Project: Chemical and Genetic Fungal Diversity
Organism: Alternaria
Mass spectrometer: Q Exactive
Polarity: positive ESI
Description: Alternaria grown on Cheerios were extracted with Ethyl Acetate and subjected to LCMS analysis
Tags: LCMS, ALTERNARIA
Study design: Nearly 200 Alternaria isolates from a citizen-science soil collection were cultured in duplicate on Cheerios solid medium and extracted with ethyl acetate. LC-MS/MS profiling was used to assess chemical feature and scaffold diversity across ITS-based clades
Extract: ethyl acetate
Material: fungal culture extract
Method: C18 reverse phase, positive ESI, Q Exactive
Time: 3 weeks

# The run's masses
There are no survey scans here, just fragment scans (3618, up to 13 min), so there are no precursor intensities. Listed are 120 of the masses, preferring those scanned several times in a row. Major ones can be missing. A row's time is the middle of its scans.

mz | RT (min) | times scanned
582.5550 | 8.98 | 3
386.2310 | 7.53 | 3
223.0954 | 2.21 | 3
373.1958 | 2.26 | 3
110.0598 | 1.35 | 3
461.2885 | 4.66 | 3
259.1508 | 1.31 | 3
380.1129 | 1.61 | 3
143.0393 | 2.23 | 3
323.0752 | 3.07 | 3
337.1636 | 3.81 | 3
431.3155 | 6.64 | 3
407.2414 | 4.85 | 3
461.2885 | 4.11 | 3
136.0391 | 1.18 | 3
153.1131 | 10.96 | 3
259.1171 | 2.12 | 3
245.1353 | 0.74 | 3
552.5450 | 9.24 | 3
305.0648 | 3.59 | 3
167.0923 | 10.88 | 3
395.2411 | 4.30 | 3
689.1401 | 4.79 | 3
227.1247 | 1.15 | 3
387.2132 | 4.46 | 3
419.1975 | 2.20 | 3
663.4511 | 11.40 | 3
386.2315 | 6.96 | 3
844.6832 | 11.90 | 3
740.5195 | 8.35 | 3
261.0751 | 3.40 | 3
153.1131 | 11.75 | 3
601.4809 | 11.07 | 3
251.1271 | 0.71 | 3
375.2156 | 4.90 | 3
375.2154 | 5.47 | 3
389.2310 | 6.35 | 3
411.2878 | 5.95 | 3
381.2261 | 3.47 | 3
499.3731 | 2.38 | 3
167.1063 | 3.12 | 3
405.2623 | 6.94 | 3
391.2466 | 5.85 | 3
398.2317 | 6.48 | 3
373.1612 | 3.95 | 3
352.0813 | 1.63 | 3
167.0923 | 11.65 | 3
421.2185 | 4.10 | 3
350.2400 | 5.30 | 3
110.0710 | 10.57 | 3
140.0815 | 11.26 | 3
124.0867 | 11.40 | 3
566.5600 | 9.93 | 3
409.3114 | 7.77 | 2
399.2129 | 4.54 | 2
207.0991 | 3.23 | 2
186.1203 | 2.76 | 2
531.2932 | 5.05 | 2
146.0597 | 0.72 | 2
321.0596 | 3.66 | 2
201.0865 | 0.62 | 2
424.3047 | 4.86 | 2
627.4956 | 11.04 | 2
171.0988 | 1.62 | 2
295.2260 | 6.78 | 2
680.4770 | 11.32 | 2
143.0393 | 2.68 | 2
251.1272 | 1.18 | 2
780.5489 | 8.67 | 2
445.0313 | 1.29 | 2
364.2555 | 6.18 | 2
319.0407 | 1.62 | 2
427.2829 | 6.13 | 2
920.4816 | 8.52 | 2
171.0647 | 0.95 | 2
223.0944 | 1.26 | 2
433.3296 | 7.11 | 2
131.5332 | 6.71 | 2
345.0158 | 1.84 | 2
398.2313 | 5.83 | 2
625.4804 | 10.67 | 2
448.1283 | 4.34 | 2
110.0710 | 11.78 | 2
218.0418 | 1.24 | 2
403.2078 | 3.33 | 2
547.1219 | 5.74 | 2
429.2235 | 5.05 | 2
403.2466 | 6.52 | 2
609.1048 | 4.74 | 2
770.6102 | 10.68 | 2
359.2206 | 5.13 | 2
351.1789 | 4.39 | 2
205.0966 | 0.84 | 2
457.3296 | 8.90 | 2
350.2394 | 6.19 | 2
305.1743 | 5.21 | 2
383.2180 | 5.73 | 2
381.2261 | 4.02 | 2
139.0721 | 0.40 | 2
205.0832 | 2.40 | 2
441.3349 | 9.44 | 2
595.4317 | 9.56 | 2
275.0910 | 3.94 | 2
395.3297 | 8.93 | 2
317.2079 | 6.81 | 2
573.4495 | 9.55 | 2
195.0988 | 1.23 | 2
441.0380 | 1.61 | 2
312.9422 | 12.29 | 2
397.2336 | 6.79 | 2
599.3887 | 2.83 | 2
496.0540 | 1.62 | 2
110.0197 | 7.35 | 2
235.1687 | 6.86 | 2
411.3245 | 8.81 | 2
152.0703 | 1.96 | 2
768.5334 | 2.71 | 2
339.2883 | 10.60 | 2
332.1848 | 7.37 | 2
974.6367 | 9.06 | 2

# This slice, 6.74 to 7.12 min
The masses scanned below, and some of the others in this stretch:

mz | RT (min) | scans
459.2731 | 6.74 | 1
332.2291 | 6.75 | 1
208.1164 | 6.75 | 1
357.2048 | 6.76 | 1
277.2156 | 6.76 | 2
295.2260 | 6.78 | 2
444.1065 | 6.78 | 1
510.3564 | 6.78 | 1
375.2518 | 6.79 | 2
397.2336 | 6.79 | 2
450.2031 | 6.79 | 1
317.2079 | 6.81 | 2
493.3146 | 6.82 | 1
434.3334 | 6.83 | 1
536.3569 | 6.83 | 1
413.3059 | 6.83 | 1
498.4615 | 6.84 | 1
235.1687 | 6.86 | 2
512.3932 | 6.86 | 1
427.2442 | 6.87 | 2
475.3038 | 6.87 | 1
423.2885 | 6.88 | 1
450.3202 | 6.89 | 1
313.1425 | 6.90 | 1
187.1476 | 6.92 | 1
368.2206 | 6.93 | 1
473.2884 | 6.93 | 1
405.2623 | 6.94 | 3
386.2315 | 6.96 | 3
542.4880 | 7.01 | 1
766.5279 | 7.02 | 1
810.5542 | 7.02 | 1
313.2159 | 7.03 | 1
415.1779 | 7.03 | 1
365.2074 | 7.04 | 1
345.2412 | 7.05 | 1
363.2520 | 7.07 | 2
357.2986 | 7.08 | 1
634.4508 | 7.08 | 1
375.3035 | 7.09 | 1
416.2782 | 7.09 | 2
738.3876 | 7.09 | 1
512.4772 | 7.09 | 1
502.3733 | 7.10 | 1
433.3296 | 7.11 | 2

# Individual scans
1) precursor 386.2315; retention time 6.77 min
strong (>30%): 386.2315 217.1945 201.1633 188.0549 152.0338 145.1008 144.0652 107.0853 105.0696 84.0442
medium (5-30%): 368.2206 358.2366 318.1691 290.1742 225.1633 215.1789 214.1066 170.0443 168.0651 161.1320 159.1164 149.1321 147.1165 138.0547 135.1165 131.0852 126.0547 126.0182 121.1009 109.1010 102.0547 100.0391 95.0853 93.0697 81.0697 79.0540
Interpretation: Likely formula C23H31NO4 ([M+H]+, ion C23H32NO4+). Estimated probability 0.93.
Annotated peaks:
79.0540: C6H7+
81.0697: C6H9+
84.0442: C4H6NO+
93.0697: C7H9+
95.0853: C7H11+
100.0391: C4H6NO2+
102.0547: C4H8NO2+
105.0696: C8H9+
107.0853: C8H11+
109.1010: C8H13+
126.0182: C5H4NO3+
126.0547: C6H8NO2+
131.0852: C10H11+
135.1165: C10H15+
138.0547: C7H8NO2+
144.0652: C6H10NO3+
145.1008: C11H13+
147.1165: C11H15+
149.1321: C11H17+
152.0338: C7H6NO3+
159.1164: C12H15+
161.1320: C12H17+
168.0651: C8H10NO3+
170.0443: C7H8NO4+
201.1633: C15H21+
214.1066: C10H16NO4+
215.1789: C16H23+
217.1945: C16H25+
225.1633: C17H21+
290.1742: C17H24NO3+ loss of C6H8O
318.1691: C18H24NO4+ loss of C5H8
358.2366: C22H32NO3+ loss of CO
368.2206: C23H30NO3+ loss of H2O
386.2315: C23H32NO4+ (precursor)

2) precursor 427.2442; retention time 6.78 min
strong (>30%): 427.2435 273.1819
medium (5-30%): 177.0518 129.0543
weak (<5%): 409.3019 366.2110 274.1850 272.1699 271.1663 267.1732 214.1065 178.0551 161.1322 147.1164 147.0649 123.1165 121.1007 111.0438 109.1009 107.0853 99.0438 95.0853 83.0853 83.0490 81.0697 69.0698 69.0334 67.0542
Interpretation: Likely formula C24H36O5 ([M+Na]+, ion C24H36NaO5+). Estimated probability 0.95.
Annotated peaks:
67.0542: C5H7+
69.0334: C4H5O+
69.0698: C5H9+
81.0697: C6H9+
83.0490: C5H7O+
83.0853: C6H11+
95.0853: C7H11+
99.0438: C5H7O2+
109.1009: C8H13+
129.0543: C6H9O3+
177.0518: C8H10NaO3+
273.1819: C16H26NaO2+
427.2435: C24H36NaO5+ (precursor)

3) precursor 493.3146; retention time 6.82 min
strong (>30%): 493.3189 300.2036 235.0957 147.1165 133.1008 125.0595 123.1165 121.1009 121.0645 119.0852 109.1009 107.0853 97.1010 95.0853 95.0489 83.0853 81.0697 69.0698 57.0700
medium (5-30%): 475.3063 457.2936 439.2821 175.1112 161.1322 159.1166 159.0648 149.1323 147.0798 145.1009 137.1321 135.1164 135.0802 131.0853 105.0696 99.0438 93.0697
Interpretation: Composition C28H45O7+; not identified further. Estimated probability 0.97.
Annotated peaks:
57.0700: C4H9+
69.0698: C5H9+
81.0697: C6H9+
83.0853: C6H11+
93.0697: C7H9+
95.0489: C6H7O+
95.0853: C7H11+
97.1010: C7H13+
99.0438: C5H7O2+
105.0696: C8H9+
107.0853: C8H11+
109.1009: C8H13+
119.0852: C9H11+
121.0645: C8H9O+
123.1165: C9H15+
125.0595: C7H9O2+
131.0853: C10H11+
133.1008: C10H13+
135.0802: C9H11O+
135.1164: C10H15+
137.1321: C10H17+
145.1009: C11H13+
147.0798: C10H11O+
147.1165: C11H15+
149.1323: C11H17+
159.0648: C7H11O4+
159.1166: C12H15+
161.1322: C12H17+
175.1112: C12H15O+
235.0957: C13H15O4+
439.2821: C28H39O4+ loss of 3 H2O
457.2936: C28H41O5+ loss of 2 H2O
493.3189: C28H45O7+ (precursor)

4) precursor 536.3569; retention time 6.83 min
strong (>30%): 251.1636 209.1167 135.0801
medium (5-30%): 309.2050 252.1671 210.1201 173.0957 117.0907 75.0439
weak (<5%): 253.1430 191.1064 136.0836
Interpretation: Likely formula C30H46O7 ([M+NH4]+, ion C30H50NO7+). Estimated probability 0.97.
Annotated peaks:
75.0439: C3H7O2+
117.0907: C6H13O2+
135.0801: C9H11O+
173.0957: C12H13O+
209.1167: C12H17O3+
251.1636: C15H23O3+
309.2050: C18H29O4+

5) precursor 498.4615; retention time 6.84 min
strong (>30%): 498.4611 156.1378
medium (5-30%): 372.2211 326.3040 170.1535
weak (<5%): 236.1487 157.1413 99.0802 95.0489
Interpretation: Likely formula C29H59N3O3 ([M+H]+, ion C29H60N3O3+). Estimated probability 0.73.
Annotated peaks:
95.0489: C6H7O+
156.1378: C9H18NO+
170.1535: C10H20NO+
326.3040: C20H40NO2+
498.4611: C29H60N3O3+ (precursor)

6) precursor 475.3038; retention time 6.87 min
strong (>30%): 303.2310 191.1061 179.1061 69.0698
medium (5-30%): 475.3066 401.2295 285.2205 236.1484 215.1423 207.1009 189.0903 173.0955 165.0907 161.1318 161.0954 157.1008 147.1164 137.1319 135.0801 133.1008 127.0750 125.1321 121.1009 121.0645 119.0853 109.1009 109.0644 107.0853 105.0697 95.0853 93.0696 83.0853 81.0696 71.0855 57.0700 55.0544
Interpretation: Composition C28H43O6+; not identified further. Estimated probability 0.94.
Annotated peaks:
55.0544: C4H7+
57.0700: C4H9+
69.0698: C5H9+
71.0855: C5H11+
81.0696: C6H9+
83.0853: C6H11+
93.0696: C7H9+
95.0853: C7H11+
105.0697: C8H9+
107.0853: C8H11+
109.0644: C7H9O+
109.1009: C8H13+
119.0853: C9H11+
121.0645: C8H9O+
125.1321: C9H17+
127.0750: C7H11O2+
133.1008: C10H13+
135.0801: C9H11O+
137.1319: C10H17+
147.1164: C11H15+
157.1008: C12H13+
161.0954: C11H13O+
161.1318: C12H17+
165.0907: C10H13O2+
173.0955: C12H13O+
179.1061: C11H15O2+
189.0903: C12H13O2+
191.1061: C12H15O2+
207.1009: C12H15O3+
215.1423: C15H19O+
285.2205: C20H29O+
303.2310: C20H31O2+
475.3066: C28H43O6+ (precursor)

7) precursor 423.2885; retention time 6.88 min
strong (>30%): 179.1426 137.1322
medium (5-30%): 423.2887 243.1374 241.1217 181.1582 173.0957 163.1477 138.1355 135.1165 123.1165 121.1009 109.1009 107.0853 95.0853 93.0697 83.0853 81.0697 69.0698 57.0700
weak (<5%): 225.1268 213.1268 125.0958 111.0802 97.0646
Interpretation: Best ion formula, uncertain: C28H39O3+. Estimated probability 0.81.
Annotated peaks:
57.0700: C4H9+
69.0698: C5H9+
81.0697: C6H9+
83.0853: C6H11+
93.0697: C7H9+
95.0853: C7H11+
107.0853: C8H11+
109.1009: C8H13+
123.1165: C9H15+
125.0958: C8H13O+
135.1165: C10H15+
137.1322: C10H17+
163.1477: C12H19+
173.0957: C12H13O+
179.1426: C12H19O+
181.1582: C12H21O+
241.1217: C16H17O2+
243.1374: C16H19O2+
423.2887: C28H39O3+ (precursor)

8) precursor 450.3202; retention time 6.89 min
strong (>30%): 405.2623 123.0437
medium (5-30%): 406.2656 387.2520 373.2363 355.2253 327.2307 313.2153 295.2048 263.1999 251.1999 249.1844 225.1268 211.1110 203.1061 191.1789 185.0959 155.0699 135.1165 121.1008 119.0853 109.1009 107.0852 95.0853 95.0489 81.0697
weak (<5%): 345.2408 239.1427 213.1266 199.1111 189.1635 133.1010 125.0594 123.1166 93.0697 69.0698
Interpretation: Likely formula C26H40O5 ([M+NH4]+, ion C26H44NO5+). Estimated probability 0.95.
Annotated peaks:
69.0698: C5H9+
81.0697: C6H9+
93.0697: C7H9+
95.0489: C6H7O+
95.0853: C7H11+
107.0852: C8H11+
109.1009: C8H13+
119.0853: C9H11+
123.0437: C7H7O2+
125.0594: C7H9O2+
133.1010: C10H13+
135.1165: C10H15+
155.0699: C8H11O3+
185.0959: C13H13O+
189.1635: C14H21+
191.1789: C14H23+
203.1061: C13H15O2+
211.1110: C15H15O+
213.1266: C15H17O+
225.1268: C16H17O+
239.1427: C17H19O+
249.1844: C16H25O2+
251.1999: C16H27O2+
263.1999: C17H27O2+
355.2253: C23H31O3+
373.2363: C23H33O4+
387.2520: C24H35O4+
405.2623: C24H37O5+ loss of C2H7N

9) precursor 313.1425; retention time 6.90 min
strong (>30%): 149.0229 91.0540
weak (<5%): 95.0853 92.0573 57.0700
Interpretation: [M+H]+ of C19H20O4: Benzyl butyl phthalate, CCCCOC(=O)c1ccccc1C(=O)OCc1ccccc1, or an isomer much like it. Estimated probability 0.92.
Annotated peaks:
91.0540: C7H7+
149.0229: C8H5O3+

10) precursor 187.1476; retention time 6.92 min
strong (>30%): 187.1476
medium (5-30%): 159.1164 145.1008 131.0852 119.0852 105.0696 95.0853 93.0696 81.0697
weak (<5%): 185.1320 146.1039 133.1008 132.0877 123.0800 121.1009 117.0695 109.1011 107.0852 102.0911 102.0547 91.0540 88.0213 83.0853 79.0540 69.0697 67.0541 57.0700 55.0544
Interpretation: Composition C14H19+; not identified further. May be an in-source fragment. Estimated probability 1.00.
Annotated peaks:
55.0544: C4H7+
57.0700: C4H9+
67.0541: C5H7+
69.0697: C5H9+
79.0540: C6H7+
81.0697: C6H9+
91.0540: C7H7+ loss of C7H12
93.0696: C7H9+ loss of C7H10
95.0853: C7H11+ loss of C7H8
105.0696: C8H9+ loss of C6H10
107.0852: C8H11+ loss of C6H8
109.1011: C8H13+ loss of C6H6
117.0695: C9H9+ loss of C5H10
119.0852: C9H11+ loss of C5H8
131.0852: C10H11+ loss of C4H8
133.1008: C10H13+ loss of C4H6
145.1008: C11H13+ loss of C3H6
159.1164: C12H15+ loss of C2H4
187.1476: C14H19+ (precursor)

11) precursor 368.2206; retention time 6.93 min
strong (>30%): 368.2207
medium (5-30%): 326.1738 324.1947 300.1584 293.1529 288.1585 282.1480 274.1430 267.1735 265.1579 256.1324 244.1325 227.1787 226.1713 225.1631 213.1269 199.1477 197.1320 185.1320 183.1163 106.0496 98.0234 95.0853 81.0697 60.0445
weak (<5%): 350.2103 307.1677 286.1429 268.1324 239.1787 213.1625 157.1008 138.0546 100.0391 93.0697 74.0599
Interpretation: Composition C23H30NO3+; not identified further. Estimated probability 0.99.
Annotated peaks:
60.0445: C2H6NO+
74.0599: C3H8NO+
81.0697: C6H9+
93.0697: C7H9+
95.0853: C7H11+
98.0234: C4H4NO2+
100.0391: C4H6NO2+
106.0496: C3H8NO3+
138.0546: C7H8NO2+
157.1008: C12H13+
183.1163: C14H15+
185.1320: C14H17+
197.1320: C15H17+
199.1477: C15H19+
213.1269: C15H17O+
213.1625: C16H21+
225.1631: C17H21+
226.1713: C17H22+•
227.1787: C17H23+
239.1787: C18H23+
244.1325: C15H18NO2+
256.1324: C16H18NO2+
265.1579: C19H21O+
267.1735: C19H23O+
268.1324: C17H18NO2+
274.1430: C16H20NO3+ loss of C7H10
282.1480: C18H20NO2+ loss of C5H10O
286.1429: C17H20NO3+ loss of C6H10
288.1585: C17H22NO3+ loss of C6H8
293.1529: C20H21O2+ loss of C3H9NO
300.1584: C18H22NO3+ loss of C5H8
307.1677: C21H23O2+ loss of C2H7NO
324.1947: C21H26NO2+ loss of C2H4O
326.1738: C20H24NO3+ loss of C3H6
350.2103: C23H28NO2+ loss of H2O
368.2207: C23H30NO3+ (precursor)

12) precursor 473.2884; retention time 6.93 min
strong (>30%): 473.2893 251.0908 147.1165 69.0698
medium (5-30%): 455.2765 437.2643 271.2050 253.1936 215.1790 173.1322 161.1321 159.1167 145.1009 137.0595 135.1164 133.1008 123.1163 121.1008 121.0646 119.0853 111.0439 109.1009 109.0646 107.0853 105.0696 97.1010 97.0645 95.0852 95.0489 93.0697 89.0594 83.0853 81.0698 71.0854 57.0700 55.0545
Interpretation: Composition C28H41O6+; not identified further. Estimated probability 0.99.
Annotated peaks:
55.0545: C4H7+
57.0700: C4H9+
69.0698: C5H9+
71.0854: C5H11+
81.0698: C6H9+
83.0853: C6H11+
93.0697: C7H9+
95.0489: C6H7O+
95.0852: C7H11+
97.0645: C6H9O+
97.1010: C7H13+
105.0696: C8H9+
107.0853: C8H11+
109.0646: C7H9O+
109.1009: C8H13+
111.0439: C6H7O2+
119.0853: C9H11+
121.0646: C8H9O+
123.1163: C9H15+
133.1008: C10H13+
135.1164: C10H15+
137.0595: C8H9O2+
145.1009: C11H13+
147.1165: C11H15+
159.1167: C12H15+
161.1321: C12H17+
173.1322: C13H17+
215.1790: C16H23+
251.0908: C13H15O5+
253.1936: C19H25+
271.2050: C19H27O+
473.2893: C28H41O6+ (precursor)

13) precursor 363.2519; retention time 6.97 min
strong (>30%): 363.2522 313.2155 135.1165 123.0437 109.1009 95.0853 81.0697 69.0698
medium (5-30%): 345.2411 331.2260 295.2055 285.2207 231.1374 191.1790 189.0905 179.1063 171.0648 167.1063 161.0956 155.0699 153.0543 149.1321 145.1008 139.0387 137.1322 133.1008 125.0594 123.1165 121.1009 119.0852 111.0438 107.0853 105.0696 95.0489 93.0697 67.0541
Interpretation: Composition C22H35O4+; not identified further. Estimated probability 1.00. Likely class: Prenol lipids.
Annotated peaks:
67.0541: C5H7+
69.0698: C5H9+
81.0697: C6H9+
93.0697: C7H9+
95.0489: C6H7O+
95.0853: C7H11+
105.0696: C8H9+
107.0853: C8H11+
109.1009: C8H13+
111.0438: C6H7O2+
119.0852: C9H11+
123.0437: C7H7O2+
123.1165: C9H15+
125.0594: C7H9O2+
133.1008: C10H13+
135.1165: C10H15+
137.1322: C10H17+
139.0387: C7H7O3+
145.1008: C11H13+
149.1321: C11H17+
153.0543: C8H9O3+
155.0699: C8H11O3+
161.0956: C11H13O+
167.1063: C10H15O2+
171.0648: C8H11O4+
179.1063: C11H15O2+
189.0905: C12H13O2+
191.1790: C14H23+
231.1374: C15H19O2+
285.2207: C20H29O+ loss of C2H6O3
295.2055: C21H27O+
313.2155: C21H29O2+
331.2260: C21H31O3+ loss of CH4O
345.2411: C22H33O3+ loss of H2O
363.2522: C22H35O4+ (precursor)

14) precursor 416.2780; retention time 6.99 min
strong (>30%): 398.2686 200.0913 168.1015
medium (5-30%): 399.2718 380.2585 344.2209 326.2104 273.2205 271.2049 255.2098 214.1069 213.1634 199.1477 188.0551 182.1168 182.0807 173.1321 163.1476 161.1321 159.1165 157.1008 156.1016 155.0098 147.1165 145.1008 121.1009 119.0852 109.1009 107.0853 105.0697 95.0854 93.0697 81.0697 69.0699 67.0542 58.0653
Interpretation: Likely formula C25H37NO4 ([M+H]+, ion C25H38NO4+). Estimated probability 0.94.
Candidates for C25H37NO4 [M+H]+, with the chance of each:
0.20 CC1CC(C)C2C(C=CC(C3(C)OC3C)C2C(=O)C2=C(O)C(C(C)C)N(C)C2=O)C1
0.80 none of these
Annotated peaks:
58.0653: C3H8N+
67.0542: C5H7+
69.0699: C5H9+
81.0697: C6H9+
93.0697: C7H9+
95.0854: C7H11+
105.0697: C8H9+
107.0853: C8H11+
109.1009: C8H13+
119.0852: C9H11+
145.1008: C11H13+
147.1165: C11H15+
156.1016: C8H14NO2+
157.1008: C12H13+
159.1165: C12H15+
161.1321: C12H17+
163.1476: C12H19+
168.1015: C9H14NO2+
173.1321: C13H17+
182.0807: C9H12NO3+
182.1168: C10H16NO2+
199.1477: C15H19+
200.0913: C9H14NO4+
213.1634: C16H21+
214.1069: C10H16NO4+
255.2098: C19H27+
271.2049: C19H27O+
273.2205: C19H29O+
326.2104: C21H28NO2+ loss of C4H10O2
344.2209: C21H30NO3+ loss of C4H8O
380.2585: C25H34NO2+ loss of 2 H2O
398.2686: C25H36NO3+ loss of H2O

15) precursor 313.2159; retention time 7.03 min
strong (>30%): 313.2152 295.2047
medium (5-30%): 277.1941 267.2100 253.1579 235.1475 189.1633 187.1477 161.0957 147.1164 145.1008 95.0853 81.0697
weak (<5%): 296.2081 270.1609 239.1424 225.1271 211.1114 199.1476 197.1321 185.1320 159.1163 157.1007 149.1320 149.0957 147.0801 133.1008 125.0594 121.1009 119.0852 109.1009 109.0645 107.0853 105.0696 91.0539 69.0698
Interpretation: Composition C21H29O2+; not identified further. Estimated probability 1.00.
Annotated peaks:
69.0698: C5H9+
81.0697: C6H9+
91.0539: C7H7+
95.0853: C7H11+
105.0696: C8H9+
107.0853: C8H11+
109.0645: C7H9O+
109.1009: C8H13+
119.0852: C9H11+
125.0594: C7H9O2+
133.1008: C10H13+
145.1008: C11H13+
147.0801: C10H11O+
147.1164: C11H15+
149.0957: C10H13O+
149.1320: C11H17+
157.1007: C12H13+
159.1163: C12H15+
161.0957: C11H13O+
185.1320: C14H17+
187.1477: C14H19+
189.1633: C14H21+
197.1321: C15H17+
199.1476: C15H19+
211.1114: C15H15O+
225.1271: C16H17O+ loss of C5H12O
235.1475: C18H19+
239.1424: C17H19O+ loss of C4H10O
253.1579: C18H21O+ loss of C3H8O
267.2100: C20H27+ loss of CH2O2
270.1609: C18H22O2+•
277.1941: C21H25+ loss of 2 H2O
295.2047: C21H27O+ loss of H2O
313.2152: C21H29O2+ (precursor)

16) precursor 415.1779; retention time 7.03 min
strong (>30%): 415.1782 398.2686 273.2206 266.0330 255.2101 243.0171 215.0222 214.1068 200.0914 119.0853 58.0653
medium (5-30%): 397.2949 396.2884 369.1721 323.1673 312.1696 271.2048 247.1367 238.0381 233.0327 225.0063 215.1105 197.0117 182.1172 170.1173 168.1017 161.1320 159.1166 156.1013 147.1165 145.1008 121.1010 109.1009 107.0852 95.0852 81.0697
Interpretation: Neutral losses: CH2O2 to 369.1721. Fragments with one fitting formula: 170.1173 C9H16NO2+, 168.1017 C9H14NO2+, 161.1320 C12H17+, 159.1166 C12H15+, 156.1013 C8H14NO2+, 147.1165 C11H15+, 145.1008 C11H13+, 119.0853 C9H11+, 109.1009 C8H13+, 107.0852 C8H11+, 95.0852 C7H11+, 81.0697 C6H9+, 58.0653 C3H8N+.

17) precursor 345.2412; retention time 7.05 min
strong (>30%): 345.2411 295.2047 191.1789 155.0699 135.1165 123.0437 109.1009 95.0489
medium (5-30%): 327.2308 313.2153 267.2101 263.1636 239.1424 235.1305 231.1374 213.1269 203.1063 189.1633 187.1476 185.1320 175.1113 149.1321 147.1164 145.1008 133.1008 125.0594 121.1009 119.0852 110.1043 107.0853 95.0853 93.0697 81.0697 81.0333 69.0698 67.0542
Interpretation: Composition C22H33O3+; not identified further. Estimated probability 1.00.
Annotated peaks:
67.0542: C5H7+
69.0698: C5H9+
81.0333: C5H5O+
81.0697: C6H9+
93.0697: C7H9+
95.0489: C6H7O+
95.0853: C7H11+
107.0853: C8H11+
109.1009: C8H13+
119.0852: C9H11+
123.0437: C7H7O2+
125.0594: C7H9O2+
133.1008: C10H13+
135.1165: C10H15+
145.1008: C11H13+
147.1164: C11H15+
149.1321: C11H17+
155.0699: C8H11O3+
175.1113: C12H15O+
185.1320: C14H17+
187.1476: C14H19+
189.1633: C14H21+
191.1789: C14H23+
203.1063: C13H15O2+
213.1269: C15H17O+
231.1374: C15H19O2+
263.1636: C16H23O3+ loss of C6H10
267.2101: C20H27+ loss of C2H6O3
295.2047: C21H27O+
313.2153: C21H29O2+ loss of CH4O
327.2308: C22H31O2+ loss of H2O
345.2411: C22H33O3+ (precursor)

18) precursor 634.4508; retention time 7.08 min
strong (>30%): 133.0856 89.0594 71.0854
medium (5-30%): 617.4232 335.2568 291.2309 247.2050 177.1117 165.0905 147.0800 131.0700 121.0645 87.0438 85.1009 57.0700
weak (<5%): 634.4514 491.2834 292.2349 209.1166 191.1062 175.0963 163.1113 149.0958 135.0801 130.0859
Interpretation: C33H60O10, seen as [M+NH4]+. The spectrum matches Nonoxynol-9, CCCCCCCCCc1ccc(OCCOCCOCCOCCOCCOCCOCCOCCOCCO)cc1 (MSI level 2).
Annotated peaks:
57.0700: C4H9+ from *CCCC
71.0854: C5H11+ from *CCCCC
85.1009: C6H13+ from *CCCCCC
87.0438: C4H7O2+
89.0594: C4H9O2+ from *CCOCCO
121.0645: C8H9O+
131.0700: C6H11O3+
133.0856: C6H13O3+ from *CCOCCOCCO
135.0801: C9H11O+
147.0800: C10H11O+
149.0958: C10H13O+
163.1113: C11H15O+
165.0905: C10H13O2+
175.0963: C8H15O4+
177.1117: C8H17O4+ from *CCOCCOCCOCCO
191.1062: C12H15O2+
209.1166: C12H17O3+
247.2050: C17H27O+ from *CCOc1ccc(CCCCCCCCC)cc1
291.2309: C19H31O2+ from *CCOCCOc1ccc(CCCCCCCCC)cc1
335.2568: C21H35O3+ from *CCOCCOCCOc1ccc(CCCCCCCCC)cc1
491.2834: C24H43O10+ from *c1ccc(OCCOCCOCCOCCOCCOCCOCCOCCOCCO)cc1
617.4232: C33H61O10+ loss of NH3
634.4514: C33H64NO10+ (precursor)

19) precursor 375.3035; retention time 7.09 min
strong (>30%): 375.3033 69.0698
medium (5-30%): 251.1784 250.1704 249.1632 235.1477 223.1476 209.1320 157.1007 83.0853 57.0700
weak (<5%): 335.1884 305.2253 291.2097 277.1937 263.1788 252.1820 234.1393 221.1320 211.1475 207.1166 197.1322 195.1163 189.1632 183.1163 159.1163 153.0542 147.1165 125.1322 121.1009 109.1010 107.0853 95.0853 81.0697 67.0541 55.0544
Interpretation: Composition C28H39+; not identified further. Estimated probability 1.00.
Annotated peaks:
55.0544: C4H7+
57.0700: C4H9+
67.0541: C5H7+
69.0698: C5H9+
81.0697: C6H9+
83.0853: C6H11+
95.0853: C7H11+
107.0853: C8H11+
109.1010: C8H13+
125.1322: C9H17+
147.1165: C11H15+
157.1007: C12H13+
159.1163: C12H15+
183.1163: C14H15+
189.1632: C14H21+
195.1163: C15H15+
197.1322: C15H17+
207.1166: C16H15+
209.1320: C16H17+
211.1475: C16H19+
221.1320: C17H17+
223.1476: C17H19+
235.1477: C18H19+
249.1632: C19H21+
250.1704: C19H22+•
251.1784: C19H23+
263.1788: C20H23+
277.1937: C21H25+ loss of C7H14
291.2097: C22H27+ loss of C6H12
305.2253: C23H29+ loss of C5H10
375.3033: C28H39+ (precursor)

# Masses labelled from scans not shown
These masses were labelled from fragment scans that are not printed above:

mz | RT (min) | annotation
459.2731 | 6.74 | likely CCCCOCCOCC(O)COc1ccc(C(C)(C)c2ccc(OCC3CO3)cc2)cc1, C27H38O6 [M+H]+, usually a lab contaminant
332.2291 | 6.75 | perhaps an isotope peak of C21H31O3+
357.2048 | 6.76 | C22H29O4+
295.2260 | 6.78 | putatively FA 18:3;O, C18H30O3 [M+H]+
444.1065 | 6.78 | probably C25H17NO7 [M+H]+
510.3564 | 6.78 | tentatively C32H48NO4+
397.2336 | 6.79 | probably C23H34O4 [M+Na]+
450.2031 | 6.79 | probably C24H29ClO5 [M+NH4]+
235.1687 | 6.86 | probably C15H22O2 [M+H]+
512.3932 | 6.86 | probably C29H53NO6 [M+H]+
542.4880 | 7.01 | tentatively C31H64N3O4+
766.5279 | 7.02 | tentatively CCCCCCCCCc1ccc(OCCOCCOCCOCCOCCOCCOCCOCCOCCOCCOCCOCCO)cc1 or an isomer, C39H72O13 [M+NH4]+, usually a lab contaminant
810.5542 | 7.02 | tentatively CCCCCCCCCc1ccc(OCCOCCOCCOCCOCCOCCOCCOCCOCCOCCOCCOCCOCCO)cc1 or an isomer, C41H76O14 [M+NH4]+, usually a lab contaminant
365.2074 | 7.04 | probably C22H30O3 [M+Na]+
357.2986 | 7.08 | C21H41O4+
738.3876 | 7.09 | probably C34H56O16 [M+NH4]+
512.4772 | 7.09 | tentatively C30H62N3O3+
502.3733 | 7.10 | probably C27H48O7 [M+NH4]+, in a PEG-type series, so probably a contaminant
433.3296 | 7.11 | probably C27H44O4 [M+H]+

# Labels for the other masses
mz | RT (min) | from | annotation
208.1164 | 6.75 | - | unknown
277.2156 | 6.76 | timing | probably [M+H-H2O]+ of the molecule that gives 295.2260 (putatively FA 18:3;O)
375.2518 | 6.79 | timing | probably [M+H]+ of the molecule that gives 397.2336 (C23H34O4)
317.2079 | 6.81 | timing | probably [M+Na]+ of the molecule that gives 295.2260 (putatively FA 18:3;O)
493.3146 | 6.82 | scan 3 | C28H45O7+
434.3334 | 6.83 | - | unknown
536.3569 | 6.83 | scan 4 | probably C30H46O7 [M+NH4]+
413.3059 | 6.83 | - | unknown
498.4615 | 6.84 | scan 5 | probably C29H59N3O3 [M+H]+
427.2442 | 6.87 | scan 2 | probably C24H36O5 [M+Na]+
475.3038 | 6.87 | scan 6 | C28H43O6+
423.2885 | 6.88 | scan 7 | tentatively C28H39O3+
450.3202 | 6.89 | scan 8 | probably C26H40O5 [M+NH4]+
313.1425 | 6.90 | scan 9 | Benzyl butyl phthalate or an isomer, C19H20O4 [M+H]+, usually a lab contaminant
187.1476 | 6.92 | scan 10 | C14H19+
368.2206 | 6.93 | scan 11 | C23H30NO3+
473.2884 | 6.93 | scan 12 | C28H41O6+
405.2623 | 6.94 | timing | probably [M+H]+ of the molecule that gives 427.2442 (C24H36O5)
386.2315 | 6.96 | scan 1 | probably C23H31NO4 [M+H]+
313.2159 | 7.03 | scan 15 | C21H29O2+
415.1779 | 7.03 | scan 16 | unknown
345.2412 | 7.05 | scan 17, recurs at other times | C22H33O3+ (perhaps background, or a peak's tail)
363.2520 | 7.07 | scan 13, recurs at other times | C22H35O4+ (perhaps background, or a peak's tail)
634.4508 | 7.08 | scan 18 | putatively Nonoxynol-9, C33H60O10 [M+NH4]+, usually a lab contaminant
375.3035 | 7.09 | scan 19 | C28H39+
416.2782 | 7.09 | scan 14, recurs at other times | probably C25H37NO4 [M+H]+ (perhaps background, or a peak's tail)

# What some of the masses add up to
- At 6.78 min, 3 masses probably come from one molecule, putatively FA 18:3;O (C18H30O3): 295.2260 [M+H]+, 317.2079 [M+Na]+ and 277.2156 [M+H-H2O]+.
- At 6.79 min, 2 masses probably come from one molecule, C23H34O4: 397.2336 [M+Na]+ and 375.2518 [M+H]+.
- At 6.87 min, 2 masses probably come from one molecule, C24H36O5: 427.2442 [M+Na]+ and 405.2623 [M+H]+.